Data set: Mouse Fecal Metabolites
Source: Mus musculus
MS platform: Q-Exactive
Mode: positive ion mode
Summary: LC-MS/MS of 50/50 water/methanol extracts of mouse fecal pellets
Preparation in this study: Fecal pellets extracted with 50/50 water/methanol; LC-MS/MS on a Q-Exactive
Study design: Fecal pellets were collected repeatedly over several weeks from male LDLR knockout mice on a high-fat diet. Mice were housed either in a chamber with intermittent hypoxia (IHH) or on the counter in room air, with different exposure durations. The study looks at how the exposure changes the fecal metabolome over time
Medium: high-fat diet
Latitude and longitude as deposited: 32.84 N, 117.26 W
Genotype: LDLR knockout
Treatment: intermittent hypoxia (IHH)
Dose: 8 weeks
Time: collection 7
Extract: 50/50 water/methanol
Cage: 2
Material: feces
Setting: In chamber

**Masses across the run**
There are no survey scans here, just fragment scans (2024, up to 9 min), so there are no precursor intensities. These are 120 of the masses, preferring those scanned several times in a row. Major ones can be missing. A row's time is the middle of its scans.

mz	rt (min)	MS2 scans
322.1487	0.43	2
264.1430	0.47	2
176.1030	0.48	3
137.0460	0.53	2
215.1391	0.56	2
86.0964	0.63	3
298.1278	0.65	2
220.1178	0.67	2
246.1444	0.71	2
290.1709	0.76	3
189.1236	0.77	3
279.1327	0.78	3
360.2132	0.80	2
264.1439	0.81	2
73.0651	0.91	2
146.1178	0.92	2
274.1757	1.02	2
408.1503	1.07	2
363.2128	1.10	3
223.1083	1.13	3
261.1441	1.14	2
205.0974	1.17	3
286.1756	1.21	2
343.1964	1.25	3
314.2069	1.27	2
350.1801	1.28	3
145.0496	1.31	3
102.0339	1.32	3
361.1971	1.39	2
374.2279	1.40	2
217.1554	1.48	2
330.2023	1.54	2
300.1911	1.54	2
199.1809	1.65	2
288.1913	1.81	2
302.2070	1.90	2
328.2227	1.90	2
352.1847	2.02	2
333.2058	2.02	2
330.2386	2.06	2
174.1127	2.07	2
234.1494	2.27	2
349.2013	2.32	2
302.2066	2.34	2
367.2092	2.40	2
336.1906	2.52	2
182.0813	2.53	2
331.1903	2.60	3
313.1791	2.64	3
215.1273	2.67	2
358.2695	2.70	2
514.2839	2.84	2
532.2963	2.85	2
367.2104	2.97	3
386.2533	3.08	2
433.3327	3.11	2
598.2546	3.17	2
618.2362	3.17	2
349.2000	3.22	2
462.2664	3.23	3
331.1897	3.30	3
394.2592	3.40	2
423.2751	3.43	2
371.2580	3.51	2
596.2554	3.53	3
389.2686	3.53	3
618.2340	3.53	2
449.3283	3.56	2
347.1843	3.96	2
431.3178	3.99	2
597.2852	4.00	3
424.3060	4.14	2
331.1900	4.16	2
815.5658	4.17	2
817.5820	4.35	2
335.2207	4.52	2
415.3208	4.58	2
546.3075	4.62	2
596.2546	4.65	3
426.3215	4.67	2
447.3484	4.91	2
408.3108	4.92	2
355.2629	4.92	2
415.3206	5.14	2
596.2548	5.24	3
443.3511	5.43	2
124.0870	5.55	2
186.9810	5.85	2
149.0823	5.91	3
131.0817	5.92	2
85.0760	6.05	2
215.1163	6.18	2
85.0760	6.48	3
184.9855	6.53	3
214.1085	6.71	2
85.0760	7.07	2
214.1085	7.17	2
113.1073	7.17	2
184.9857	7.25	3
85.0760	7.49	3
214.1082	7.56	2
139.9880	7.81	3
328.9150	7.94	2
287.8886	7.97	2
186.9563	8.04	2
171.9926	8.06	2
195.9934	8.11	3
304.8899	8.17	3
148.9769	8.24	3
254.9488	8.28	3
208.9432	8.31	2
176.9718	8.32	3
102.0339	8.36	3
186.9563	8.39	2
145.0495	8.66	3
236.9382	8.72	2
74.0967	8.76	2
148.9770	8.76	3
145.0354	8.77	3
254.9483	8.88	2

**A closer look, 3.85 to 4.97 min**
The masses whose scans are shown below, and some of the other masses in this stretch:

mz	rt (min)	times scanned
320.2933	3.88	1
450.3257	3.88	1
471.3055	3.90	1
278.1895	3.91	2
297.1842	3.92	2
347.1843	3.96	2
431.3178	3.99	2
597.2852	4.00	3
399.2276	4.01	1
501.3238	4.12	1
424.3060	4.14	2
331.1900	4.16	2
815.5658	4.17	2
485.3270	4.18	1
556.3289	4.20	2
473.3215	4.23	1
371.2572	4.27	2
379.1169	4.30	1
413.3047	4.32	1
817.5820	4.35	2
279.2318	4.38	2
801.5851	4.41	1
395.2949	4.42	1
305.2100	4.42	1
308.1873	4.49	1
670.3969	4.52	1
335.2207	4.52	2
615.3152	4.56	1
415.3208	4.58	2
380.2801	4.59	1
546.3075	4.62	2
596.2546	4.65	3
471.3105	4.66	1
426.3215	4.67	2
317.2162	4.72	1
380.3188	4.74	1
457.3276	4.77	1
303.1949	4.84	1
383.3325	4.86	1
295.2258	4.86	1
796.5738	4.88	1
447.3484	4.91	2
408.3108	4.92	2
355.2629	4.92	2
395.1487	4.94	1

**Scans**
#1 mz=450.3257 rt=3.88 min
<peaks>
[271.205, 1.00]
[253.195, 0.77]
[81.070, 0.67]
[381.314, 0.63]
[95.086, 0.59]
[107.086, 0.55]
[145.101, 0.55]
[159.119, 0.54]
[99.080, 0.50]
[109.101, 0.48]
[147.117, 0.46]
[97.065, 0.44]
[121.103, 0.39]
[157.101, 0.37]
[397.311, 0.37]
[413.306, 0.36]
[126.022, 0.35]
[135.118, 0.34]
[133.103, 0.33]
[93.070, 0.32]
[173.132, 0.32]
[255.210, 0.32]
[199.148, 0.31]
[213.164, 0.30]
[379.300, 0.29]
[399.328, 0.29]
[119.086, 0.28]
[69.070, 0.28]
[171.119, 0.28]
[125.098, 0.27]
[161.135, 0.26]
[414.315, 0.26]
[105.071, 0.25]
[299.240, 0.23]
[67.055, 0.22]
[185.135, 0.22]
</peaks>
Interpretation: Likely formula C26H40O5 ([M+NH4]+, ion C26H44NO5+).
Peak formulas, by exact mass: 67.055 = C5H7+; 69.070 = C5H9+; 81.070 = C6H9+; 93.070 = C7H9+; 95.086 = C7H11+; 97.065 = C6H9O+; 99.080 = C6H11O+; 105.071 = C8H9+; 107.086 = C8H11+; 109.101 = C8H13+; 119.086 = C9H11+; 145.101 = C11H13+; 147.117 = C11H15+; 157.101 = C12H13+; 173.132 = C13H17+; 199.148 = C15H19+; 213.164 = C16H21+; 255.210 = C19H27+; 271.205 = C19H27O+

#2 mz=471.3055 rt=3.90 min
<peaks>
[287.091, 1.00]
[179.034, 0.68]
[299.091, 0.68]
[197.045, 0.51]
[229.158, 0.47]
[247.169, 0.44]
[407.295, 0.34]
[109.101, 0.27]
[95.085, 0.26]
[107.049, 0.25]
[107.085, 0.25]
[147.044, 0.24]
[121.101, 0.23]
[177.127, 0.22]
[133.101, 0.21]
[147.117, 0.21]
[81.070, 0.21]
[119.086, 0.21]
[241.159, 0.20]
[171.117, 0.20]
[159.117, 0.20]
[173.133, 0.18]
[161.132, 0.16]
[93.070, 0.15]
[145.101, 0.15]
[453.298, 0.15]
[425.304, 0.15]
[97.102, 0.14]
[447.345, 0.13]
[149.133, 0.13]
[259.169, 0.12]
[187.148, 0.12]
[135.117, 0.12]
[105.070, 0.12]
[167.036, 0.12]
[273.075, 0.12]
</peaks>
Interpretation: Best ion formula, uncertain: C27H44NaO5+. Another ion of the same compound would help confirm this.
Peak formulas, by exact mass: 81.070 = C6H9+; 93.070 = C7H9+; 95.085 = C7H11+; 97.102 = C7H13+; 105.070 = C8H9+; 107.049 = C7H7O+; 107.085 = C8H11+; 109.101 = C8H13+; 119.086 = C9H11+; 121.101 = C9H13+; 133.101 = C10H13+; 135.117 = C10H15+; 145.101 = C11H13+; 147.044 = C9H7O2+; 147.117 = C11H15+; 149.133 = C11H17+; 159.117 = C12H15+; 161.132 = C12H17+; 171.117 = C13H15+; 173.133 = C13H17+; 177.127 = C12H17O+; 179.034 = C9H7O4+; 187.148 = C14H19+; 197.045 = C9H9O5+; 229.158 = C16H21O+; 241.159 = C17H21O+; 259.169 = C17H23O2+; 273.075 = C13H14NaO5+; 287.091 = C14H16NaO5+; 407.295 = C26H40NaO2+ (loss of CH2O2 + H2O); 425.304 = C26H42NaO3+ (loss of CH2O2); 453.298 = C27H42NaO4+ (loss of H2O)

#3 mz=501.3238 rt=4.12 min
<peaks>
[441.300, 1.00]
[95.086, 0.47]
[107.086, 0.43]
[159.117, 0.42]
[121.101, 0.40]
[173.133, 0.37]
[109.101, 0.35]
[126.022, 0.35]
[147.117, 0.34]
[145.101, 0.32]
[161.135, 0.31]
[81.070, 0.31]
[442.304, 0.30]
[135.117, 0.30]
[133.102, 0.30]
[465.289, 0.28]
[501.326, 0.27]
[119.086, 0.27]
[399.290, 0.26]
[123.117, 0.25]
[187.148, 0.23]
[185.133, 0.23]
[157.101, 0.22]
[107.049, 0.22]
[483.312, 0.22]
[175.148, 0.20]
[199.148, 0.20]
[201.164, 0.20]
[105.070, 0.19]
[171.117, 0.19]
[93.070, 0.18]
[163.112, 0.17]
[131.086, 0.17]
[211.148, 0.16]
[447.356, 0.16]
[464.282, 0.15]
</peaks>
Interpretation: Best ion formula, uncertain: C30H45O6+.
Peak formulas, by exact mass: 81.070 = C6H9+; 93.070 = C7H9+; 95.086 = C7H11+; 105.070 = C8H9+; 107.049 = C7H7O+; 107.086 = C8H11+; 109.101 = C8H13+; 119.086 = C9H11+; 121.101 = C9H13+; 123.117 = C9H15+; 131.086 = C10H11+; 133.102 = C10H13+; 135.117 = C10H15+; 145.101 = C11H13+; 147.117 = C11H15+; 157.101 = C12H13+; 159.117 = C12H15+; 163.112 = C11H15O+; 171.117 = C13H15+; 173.133 = C13H17+; 175.148 = C13H19+; 185.133 = C14H17+; 187.148 = C14H19+; 199.148 = C15H19+; 201.164 = C15H21+; 211.148 = C16H19+; 399.290 = C26H39O3+; 441.300 = C28H41O4+ (loss of C2H4O2); 483.312 = C30H43O5+ (loss of H2O); 501.326 = precursor

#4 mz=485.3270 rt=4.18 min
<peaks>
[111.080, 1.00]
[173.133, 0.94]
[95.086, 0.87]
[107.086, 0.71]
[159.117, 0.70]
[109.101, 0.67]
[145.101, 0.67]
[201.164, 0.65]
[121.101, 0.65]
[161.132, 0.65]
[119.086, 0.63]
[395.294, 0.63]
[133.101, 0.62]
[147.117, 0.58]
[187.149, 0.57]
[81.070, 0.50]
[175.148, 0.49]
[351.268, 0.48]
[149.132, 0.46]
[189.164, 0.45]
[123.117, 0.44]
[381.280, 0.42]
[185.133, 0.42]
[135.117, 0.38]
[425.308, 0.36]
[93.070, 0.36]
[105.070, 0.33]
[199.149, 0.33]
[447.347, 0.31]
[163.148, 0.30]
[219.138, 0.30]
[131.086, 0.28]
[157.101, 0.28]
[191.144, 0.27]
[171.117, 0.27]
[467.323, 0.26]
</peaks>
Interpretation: Ion formula C30H45O5+; adduct and structure open. This scan alone may not settle the call.
Peak formulas, by exact mass: 81.070 = C6H9+; 93.070 = C7H9+; 95.086 = C7H11+; 105.070 = C8H9+; 107.086 = C8H11+; 109.101 = C8H13+; 111.080 = C7H11O+; 119.086 = C9H11+; 121.101 = C9H13+; 123.117 = C9H15+; 131.086 = C10H11+; 133.101 = C10H13+; 135.117 = C10H15+; 145.101 = C11H13+; 147.117 = C11H15+; 149.132 = C11H17+; 157.101 = C12H13+; 159.117 = C12H15+; 161.132 = C12H17+; 163.148 = C12H19+; 171.117 = C13H15+; 173.133 = C13H17+; 175.148 = C13H19+; 185.133 = C14H17+; 187.149 = C14H19+; 189.164 = C14H21+; 191.144 = C13H19O+; 199.149 = C15H19+; 201.164 = C15H21+; 219.138 = C14H19O2+; 351.268 = C25H35O+; 381.280 = C26H37O2+; 395.294 = C27H39O2+ (loss of C3H6O3); 425.308 = C28H41O3+ (loss of C2H4O2)

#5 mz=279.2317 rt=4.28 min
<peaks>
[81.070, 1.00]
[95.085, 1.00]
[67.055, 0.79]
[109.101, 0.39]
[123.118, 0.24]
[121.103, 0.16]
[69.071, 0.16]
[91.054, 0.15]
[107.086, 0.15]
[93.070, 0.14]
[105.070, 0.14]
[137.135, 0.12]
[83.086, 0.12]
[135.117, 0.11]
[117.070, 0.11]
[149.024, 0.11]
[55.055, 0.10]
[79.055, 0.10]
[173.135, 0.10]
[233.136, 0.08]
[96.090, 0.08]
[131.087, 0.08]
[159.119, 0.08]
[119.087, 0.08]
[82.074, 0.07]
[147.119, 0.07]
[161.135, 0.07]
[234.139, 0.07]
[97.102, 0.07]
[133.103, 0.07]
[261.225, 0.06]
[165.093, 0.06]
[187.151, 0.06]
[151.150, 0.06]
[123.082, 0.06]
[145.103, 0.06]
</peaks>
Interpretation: Low-mass fragments fit 135.117 C10H15+, 109.101 C8H13+, 107.086 C8H11+, 105.070 C8H9+, 97.102 C7H13+, 95.085 C7H11+, 93.070 C7H9+, 91.054 C7H7+, 83.086 C6H11+, 81.070 C6H9+, 79.055 C6H7+, 69.071 C5H9+, 67.055 C5H7+, 55.055 C4H7+. Commonly read as 91.054 (benzyl or tropylium), though other structures fit. Tentative formulas, best first: C18H31O2+ 0.41. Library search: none.

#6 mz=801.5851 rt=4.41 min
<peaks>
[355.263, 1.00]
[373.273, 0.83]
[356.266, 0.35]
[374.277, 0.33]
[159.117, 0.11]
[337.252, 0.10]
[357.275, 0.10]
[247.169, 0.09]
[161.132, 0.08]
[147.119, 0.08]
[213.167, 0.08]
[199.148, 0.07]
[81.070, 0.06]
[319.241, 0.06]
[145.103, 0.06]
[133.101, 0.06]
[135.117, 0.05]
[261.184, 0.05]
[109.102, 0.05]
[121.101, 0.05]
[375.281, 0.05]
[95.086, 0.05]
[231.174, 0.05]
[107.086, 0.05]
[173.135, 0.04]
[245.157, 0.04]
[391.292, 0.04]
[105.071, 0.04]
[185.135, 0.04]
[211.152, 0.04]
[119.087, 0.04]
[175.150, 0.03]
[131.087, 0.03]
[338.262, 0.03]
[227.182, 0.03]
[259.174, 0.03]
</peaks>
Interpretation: Low-mass fragments fit 161.132 C12H17+, 159.117 C12H15+, 135.117 C10H15+, 133.101 C10H13+, 121.101 C9H13+, 109.102 C8H13+, 95.086 C7H11+, 81.070 C6H9+. No formula scored well. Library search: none.

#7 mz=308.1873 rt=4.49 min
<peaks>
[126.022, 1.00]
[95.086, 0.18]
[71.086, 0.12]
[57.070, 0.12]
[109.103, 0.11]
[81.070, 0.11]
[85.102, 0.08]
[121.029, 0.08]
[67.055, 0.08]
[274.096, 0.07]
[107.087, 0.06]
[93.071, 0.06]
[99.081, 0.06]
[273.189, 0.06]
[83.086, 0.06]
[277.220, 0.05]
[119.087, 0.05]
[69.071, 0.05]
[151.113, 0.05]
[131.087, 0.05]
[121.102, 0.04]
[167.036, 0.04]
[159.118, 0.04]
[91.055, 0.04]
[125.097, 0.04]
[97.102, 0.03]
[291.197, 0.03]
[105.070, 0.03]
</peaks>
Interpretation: Likely formula C14H29NO4S ([M+H]+, ion C14H30NO4S+).
Peak formulas, by exact mass: 57.070 = C4H9+; 67.055 = C5H7+; 69.071 = C5H9+; 71.086 = C5H11+; 81.070 = C6H9+; 83.086 = C6H11+; 85.102 = C6H13+; 93.071 = C7H9+; 95.086 = C7H11+; 99.081 = C6H11O+; 107.087 = C8H11+; 121.029 = C7H5O2+; 121.102 = C9H13+; 126.022 = C2H8NO3S+
Chance of each structure for C14H29NO4S [M+H]+: Tau-C12:0, CCCCCCCCCCCC(=O)NCCS(=O)(=O)O 0.20; none of these 0.80

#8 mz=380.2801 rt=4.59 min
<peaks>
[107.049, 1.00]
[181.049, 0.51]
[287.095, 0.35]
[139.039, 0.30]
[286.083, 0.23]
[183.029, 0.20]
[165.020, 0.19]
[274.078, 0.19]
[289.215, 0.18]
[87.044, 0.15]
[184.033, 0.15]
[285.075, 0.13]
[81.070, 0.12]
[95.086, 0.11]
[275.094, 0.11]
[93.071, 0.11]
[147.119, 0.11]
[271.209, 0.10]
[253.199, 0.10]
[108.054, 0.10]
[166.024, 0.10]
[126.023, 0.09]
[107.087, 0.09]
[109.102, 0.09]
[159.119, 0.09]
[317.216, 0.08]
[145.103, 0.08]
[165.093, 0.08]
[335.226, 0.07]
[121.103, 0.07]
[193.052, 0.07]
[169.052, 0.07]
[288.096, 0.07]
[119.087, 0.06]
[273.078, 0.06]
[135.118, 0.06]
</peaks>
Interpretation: Best ion formula, uncertain: C22H38NO4+.
Peak formulas, by exact mass: 81.070 = C6H9+; 87.044 = C4H7O2+; 93.071 = C7H9+; 95.086 = C7H11+; 107.049 = C7H7O+; 107.087 = C8H11+; 109.102 = C8H13+; 135.118 = C10H15+; 139.039 = C7H7O3+; 181.049 = C9H9O4+; 289.215 = C19H29O2+ (loss of C3H9NO2)

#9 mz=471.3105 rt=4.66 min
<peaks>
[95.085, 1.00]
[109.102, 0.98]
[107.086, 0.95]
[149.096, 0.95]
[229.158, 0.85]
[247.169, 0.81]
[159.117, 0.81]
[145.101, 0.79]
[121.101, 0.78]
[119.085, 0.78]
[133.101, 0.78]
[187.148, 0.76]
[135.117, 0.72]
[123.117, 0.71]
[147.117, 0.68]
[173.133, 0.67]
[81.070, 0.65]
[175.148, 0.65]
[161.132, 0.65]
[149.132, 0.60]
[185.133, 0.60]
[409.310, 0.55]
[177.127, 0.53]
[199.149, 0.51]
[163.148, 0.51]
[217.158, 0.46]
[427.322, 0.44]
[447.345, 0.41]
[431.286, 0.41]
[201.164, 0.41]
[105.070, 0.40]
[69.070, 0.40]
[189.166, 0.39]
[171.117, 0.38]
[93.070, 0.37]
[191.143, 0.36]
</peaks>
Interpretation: Best ion formula, uncertain: C29H43O5+.
Peak formulas, by exact mass: 69.070 = C5H9+; 81.070 = C6H9+; 93.070 = C7H9+; 95.085 = C7H11+; 105.070 = C8H9+; 107.086 = C8H11+; 109.102 = C8H13+; 119.085 = C9H11+; 121.101 = C9H13+; 123.117 = C9H15+; 133.101 = C10H13+; 135.117 = C10H15+; 145.101 = C11H13+; 147.117 = C11H15+; 149.096 = C10H13O+; 149.132 = C11H17+; 159.117 = C12H15+; 161.132 = C12H17+; 163.148 = C12H19+; 171.117 = C13H15+; 173.133 = C13H17+; 175.148 = C13H19+; 177.127 = C12H17O+; 185.133 = C14H17+; 187.148 = C14H19+; 191.143 = C13H19O+; 199.149 = C15H19+; 201.164 = C15H21+; 217.158 = C15H21O+; 229.158 = C16H21O+; 247.169 = C16H23O2+; 409.310 = C28H41O2+ (loss of CH2O3); 427.322 = C28H43O3+ (loss of CO2)

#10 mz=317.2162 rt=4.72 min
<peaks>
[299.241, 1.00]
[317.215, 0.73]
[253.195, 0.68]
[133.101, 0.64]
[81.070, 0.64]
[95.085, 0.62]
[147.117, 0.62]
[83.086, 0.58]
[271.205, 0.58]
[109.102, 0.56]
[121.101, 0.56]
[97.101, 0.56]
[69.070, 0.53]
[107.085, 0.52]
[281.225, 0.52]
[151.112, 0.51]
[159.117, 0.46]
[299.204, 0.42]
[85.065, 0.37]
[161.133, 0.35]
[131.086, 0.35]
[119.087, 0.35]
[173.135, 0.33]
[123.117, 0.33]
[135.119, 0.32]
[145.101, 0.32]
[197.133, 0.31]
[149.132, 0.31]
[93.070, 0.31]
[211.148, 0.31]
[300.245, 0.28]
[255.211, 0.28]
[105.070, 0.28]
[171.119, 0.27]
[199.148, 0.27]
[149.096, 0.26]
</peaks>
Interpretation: Losses from the precursor: H2O to 299.204. Low-mass fragments fit 123.117 C9H15+, 109.102 C8H13+, 107.085 C8H11+, 105.070 C8H9+, 97.101 C7H13+, 95.085 C7H11+, 93.070 C7H9+, 83.086 C6H11+, 81.070 C6H9+, 69.070 C5H9+. No formula scored well. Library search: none.

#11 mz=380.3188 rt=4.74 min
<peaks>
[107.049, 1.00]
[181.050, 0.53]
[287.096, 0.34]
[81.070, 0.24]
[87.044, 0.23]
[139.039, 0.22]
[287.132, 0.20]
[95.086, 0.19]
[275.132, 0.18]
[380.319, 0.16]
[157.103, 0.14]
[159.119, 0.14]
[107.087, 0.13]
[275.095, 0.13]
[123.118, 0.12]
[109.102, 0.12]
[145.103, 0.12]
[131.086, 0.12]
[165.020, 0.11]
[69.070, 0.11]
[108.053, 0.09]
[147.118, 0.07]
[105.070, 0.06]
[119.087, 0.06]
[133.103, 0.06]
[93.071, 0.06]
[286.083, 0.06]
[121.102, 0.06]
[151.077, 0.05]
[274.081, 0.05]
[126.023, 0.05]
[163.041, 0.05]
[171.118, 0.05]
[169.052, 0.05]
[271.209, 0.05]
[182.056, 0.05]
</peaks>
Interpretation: Best ion formula, uncertain: C23H42NO3+. This scan alone may not settle the call.
Peak formulas, by exact mass: 69.070 = C5H9+; 81.070 = C6H9+; 87.044 = C4H7O2+; 93.071 = C7H9+; 95.086 = C7H11+; 105.070 = C8H9+; 107.049 = C7H7O+; 107.087 = C8H11+; 109.102 = C8H13+; 119.087 = C9H11+; 121.102 = C9H13+; 131.086 = C10H11+; 139.039 = C7H7O3+; 380.319 = precursor

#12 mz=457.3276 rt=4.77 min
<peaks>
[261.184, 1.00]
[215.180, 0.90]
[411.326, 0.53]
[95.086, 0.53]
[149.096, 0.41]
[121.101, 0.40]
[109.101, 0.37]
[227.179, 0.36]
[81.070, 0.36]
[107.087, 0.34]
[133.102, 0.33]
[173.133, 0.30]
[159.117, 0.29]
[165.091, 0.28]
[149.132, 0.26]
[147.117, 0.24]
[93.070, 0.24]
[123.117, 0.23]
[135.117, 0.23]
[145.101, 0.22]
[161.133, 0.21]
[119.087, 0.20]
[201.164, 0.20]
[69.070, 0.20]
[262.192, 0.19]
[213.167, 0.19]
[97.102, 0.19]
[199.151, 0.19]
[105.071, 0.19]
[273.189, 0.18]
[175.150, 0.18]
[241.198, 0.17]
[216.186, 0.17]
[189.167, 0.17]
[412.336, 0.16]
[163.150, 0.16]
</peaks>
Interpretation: Ion formula C29H45O4+; adduct and structure open.
Peak formulas, by exact mass: 69.070 = C5H9+; 81.070 = C6H9+; 93.070 = C7H9+; 95.086 = C7H11+; 97.102 = C7H13+; 105.071 = C8H9+; 107.087 = C8H11+; 109.101 = C8H13+; 121.101 = C9H13+; 123.117 = C9H15+; 133.102 = C10H13+; 135.117 = C10H15+; 145.101 = C11H13+; 147.117 = C11H15+; 149.096 = C10H13O+; 149.132 = C11H17+; 159.117 = C12H15+; 161.133 = C12H17+; 165.091 = C10H13O2+; 173.133 = C13H17+; 201.164 = C15H21+; 215.180 = C16H23+; 227.179 = C17H23+; 261.184 = C17H25O2+; 411.326 = C28H43O2+ (loss of CH2O2)

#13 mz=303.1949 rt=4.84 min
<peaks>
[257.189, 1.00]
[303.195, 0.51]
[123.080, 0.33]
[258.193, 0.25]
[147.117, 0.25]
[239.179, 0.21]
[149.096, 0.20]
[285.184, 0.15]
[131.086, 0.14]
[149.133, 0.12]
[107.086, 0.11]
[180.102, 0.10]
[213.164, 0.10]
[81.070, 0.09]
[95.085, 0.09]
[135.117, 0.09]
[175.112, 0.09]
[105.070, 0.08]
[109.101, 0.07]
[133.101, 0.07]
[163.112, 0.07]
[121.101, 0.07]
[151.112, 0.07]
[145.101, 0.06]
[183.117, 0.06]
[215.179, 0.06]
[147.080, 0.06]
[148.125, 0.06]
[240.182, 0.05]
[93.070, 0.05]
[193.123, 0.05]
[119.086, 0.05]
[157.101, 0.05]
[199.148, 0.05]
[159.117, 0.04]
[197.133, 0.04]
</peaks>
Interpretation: Likely formula C19H26O3 ([M+H]+, ion C19H27O3+).
Peak formulas, by exact mass: 81.070 = C6H9+; 93.070 = C7H9+; 95.085 = C7H11+; 105.070 = C8H9+; 107.086 = C8H11+; 109.101 = C8H13+; 119.086 = C9H11+; 121.101 = C9H13+; 123.080 = C8H11O+; 131.086 = C10H11+; 133.101 = C10H13+; 135.117 = C10H15+; 145.101 = C11H13+; 147.080 = C10H11O+; 147.117 = C11H15+; 149.096 = C10H13O+; 149.133 = C11H17+; 151.112 = C10H15O+; 157.101 = C12H13+; 159.117 = C12H15+; 163.112 = C11H15O+; 175.112 = C12H15O+; 183.117 = C14H15+; 193.123 = C12H17O2+; 197.133 = C15H17+; 199.148 = C15H19+; 213.164 = C16H21+ (loss of C3H6O3); 215.179 = C16H23+ (loss of C3H4O3); 239.179 = C18H23+ (loss of CH2O2 + H2O); 257.189 = C18H25O+ (loss of CH2O2); 285.184 = C19H25O2+ (loss of H2O); 303.195 = precursor
Chance of each structure for C19H26O3 [M+H]+: CC12CCCC3(OC1=O)C2CCC12CC(=O)C(CCC13C)C2 0.13; CC12CCCC3(COC1=O)C1CCC4CC1(CCC23)CC4=O 0.11; none of these 0.76

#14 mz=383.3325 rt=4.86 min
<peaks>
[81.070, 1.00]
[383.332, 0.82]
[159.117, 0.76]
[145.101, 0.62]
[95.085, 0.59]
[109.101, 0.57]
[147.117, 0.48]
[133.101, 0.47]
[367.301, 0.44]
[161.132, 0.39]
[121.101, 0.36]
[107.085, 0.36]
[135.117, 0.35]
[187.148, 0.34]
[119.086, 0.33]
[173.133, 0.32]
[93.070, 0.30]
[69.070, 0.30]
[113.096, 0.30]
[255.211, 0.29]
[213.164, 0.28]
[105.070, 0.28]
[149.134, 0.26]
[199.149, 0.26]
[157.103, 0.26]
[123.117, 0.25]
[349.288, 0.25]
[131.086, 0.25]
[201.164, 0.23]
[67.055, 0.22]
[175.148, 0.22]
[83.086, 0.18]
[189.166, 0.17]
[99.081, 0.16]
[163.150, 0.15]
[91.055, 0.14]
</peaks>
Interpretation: Ion formula C27H43O+; adduct and structure open.
Peak formulas, by exact mass: 67.055 = C5H7+; 69.070 = C5H9+; 81.070 = C6H9+; 83.086 = C6H11+; 91.055 = C7H7+; 93.070 = C7H9+; 95.085 = C7H11+; 99.081 = C6H11O+; 105.070 = C8H9+; 107.085 = C8H11+; 109.101 = C8H13+; 113.096 = C7H13O+; 119.086 = C9H11+; 121.101 = C9H13+; 123.117 = C9H15+; 131.086 = C10H11+; 133.101 = C10H13+; 135.117 = C10H15+; 145.101 = C11H13+; 147.117 = C11H15+; 159.117 = C12H15+; 161.132 = C12H17+; 173.133 = C13H17+; 175.148 = C13H19+; 187.148 = C14H19+; 199.149 = C15H19+; 201.164 = C15H21+; 213.164 = C16H21+; 255.211 = C19H27+; 349.288 = C26H37+; 367.301 = C26H39O+ (loss of CH4); 383.332 = precursor

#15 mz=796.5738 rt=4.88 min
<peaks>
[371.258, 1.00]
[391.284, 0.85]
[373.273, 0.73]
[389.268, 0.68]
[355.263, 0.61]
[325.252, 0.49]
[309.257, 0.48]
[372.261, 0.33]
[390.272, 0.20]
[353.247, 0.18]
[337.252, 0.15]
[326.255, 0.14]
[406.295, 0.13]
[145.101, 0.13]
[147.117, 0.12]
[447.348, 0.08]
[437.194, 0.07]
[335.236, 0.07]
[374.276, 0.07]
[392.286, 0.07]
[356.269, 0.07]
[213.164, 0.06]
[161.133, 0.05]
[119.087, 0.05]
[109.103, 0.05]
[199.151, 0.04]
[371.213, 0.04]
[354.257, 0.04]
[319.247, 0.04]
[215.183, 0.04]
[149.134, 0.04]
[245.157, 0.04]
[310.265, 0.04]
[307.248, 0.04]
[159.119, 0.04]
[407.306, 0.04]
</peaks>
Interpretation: Best ion formula, uncertain: C48H78NO8+.
Peak formulas, by exact mass: 109.103 = C8H13+; 145.101 = C11H13+; 147.117 = C11H15+; 161.133 = C12H17+; 213.164 = C16H21+; 309.257 = C23H33+; 319.247 = C17H35O5+; 325.252 = C23H33O+; 335.236 = C24H31O+; 337.252 = C24H33O+; 353.247 = C24H33O2+; 355.263 = C24H35O2+; 371.258 = C24H35O3+; 373.273 = C24H37O3+; 389.268 = C24H37O4+; 391.284 = C24H39O4+; 406.295 = C24H40NO4+; 437.194 = C26H29O6+; 447.348 = C28H47O4+
Chance of each structure for C48H74O8 [M+NH4]+: CC(CCC(=O)O)C1CCC2C3CCC4CC(OC(=O)CCC(C)C5CCC6C7C(O)CC8CC(O)CCC8(C)C7CC(=O)C56C)CCC4(C)C3CC(=O)C12C (in silico) 0.13; none of these 0.87

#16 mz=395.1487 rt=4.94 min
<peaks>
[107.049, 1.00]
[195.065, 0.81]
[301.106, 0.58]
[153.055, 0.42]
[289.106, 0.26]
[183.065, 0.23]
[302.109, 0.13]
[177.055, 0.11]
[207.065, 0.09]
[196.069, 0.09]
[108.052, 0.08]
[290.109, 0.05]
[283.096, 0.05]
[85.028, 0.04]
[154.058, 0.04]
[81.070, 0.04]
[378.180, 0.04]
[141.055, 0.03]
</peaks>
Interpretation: Likely formula C23H22O6 ([M+H]+, ion C23H23O6+).
Peak formulas, by exact mass: 85.028 = C4H5O2+; 107.049 = C7H7O+; 153.055 = C8H9O3+; 177.055 = C10H9O3+; 183.065 = C9H11O4+; 195.065 = C10H11O4+; 207.065 = C11H11O4+; 283.096 = C17H15O4+; 289.106 = C16H17O5+; 301.106 = C17H17O5+ (loss of C6H6O)
Chance of each structure for C23H22O6 [M+H]+: COc1cc(O)c(Cc2ccccc2O)c(O)c1C(=O)CCc1ccc(O)cc1 0.47; none of these 0.53

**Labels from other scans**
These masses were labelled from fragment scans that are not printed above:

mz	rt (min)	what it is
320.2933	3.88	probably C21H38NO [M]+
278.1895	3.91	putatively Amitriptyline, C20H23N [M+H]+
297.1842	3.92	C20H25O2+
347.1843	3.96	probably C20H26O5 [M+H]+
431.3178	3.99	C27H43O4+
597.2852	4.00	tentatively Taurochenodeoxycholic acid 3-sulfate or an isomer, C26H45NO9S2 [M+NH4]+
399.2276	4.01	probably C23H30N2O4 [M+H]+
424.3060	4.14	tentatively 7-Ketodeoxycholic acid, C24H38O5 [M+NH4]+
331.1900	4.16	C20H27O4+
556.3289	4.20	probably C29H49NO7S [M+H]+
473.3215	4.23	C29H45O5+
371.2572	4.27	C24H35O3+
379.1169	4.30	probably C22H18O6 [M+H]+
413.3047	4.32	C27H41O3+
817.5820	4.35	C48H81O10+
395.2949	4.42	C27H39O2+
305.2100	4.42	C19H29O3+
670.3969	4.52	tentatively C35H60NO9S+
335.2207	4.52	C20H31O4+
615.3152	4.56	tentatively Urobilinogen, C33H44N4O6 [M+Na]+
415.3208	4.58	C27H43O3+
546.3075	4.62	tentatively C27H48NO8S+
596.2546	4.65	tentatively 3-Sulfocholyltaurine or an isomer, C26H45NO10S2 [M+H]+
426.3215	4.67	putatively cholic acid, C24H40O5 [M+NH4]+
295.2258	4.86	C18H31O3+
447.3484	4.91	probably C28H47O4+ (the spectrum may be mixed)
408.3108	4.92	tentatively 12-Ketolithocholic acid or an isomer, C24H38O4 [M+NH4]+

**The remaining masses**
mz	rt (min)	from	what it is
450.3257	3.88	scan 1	probably C26H40O5 [M+NH4]+
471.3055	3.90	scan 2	tentatively C27H44NaO5+
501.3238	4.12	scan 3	tentatively C30H45O6+
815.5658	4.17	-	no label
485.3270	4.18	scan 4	probably C30H45O5+
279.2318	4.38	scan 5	no label
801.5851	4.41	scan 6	no label
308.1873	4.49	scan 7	probably C14H29NO4S [M+H]+
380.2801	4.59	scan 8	tentatively C22H38NO4+
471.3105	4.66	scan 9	tentatively C29H43O5+
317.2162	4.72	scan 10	no label
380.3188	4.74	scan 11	tentatively C23H42NO3+
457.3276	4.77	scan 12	C29H45O4+
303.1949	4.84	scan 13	probably C19H26O3 [M+H]+
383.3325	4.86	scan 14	C27H43O+
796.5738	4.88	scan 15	tentatively C48H78NO8+
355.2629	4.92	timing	probably [M+H-2H2O]+ of the molecule that gives 408.3108 (tentatively 12-Ketolithocholic acid or an isomer)
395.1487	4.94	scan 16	probably C23H22O6 [M+H]+

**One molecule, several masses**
- At 4.92 min, 2 masses probably come from one molecule, tentatively 12-Ketolithocholic acid or an isomer (C24H38O4): 408.3108 [M+NH4]+ and 355.2629 [M+H-2H2O]+.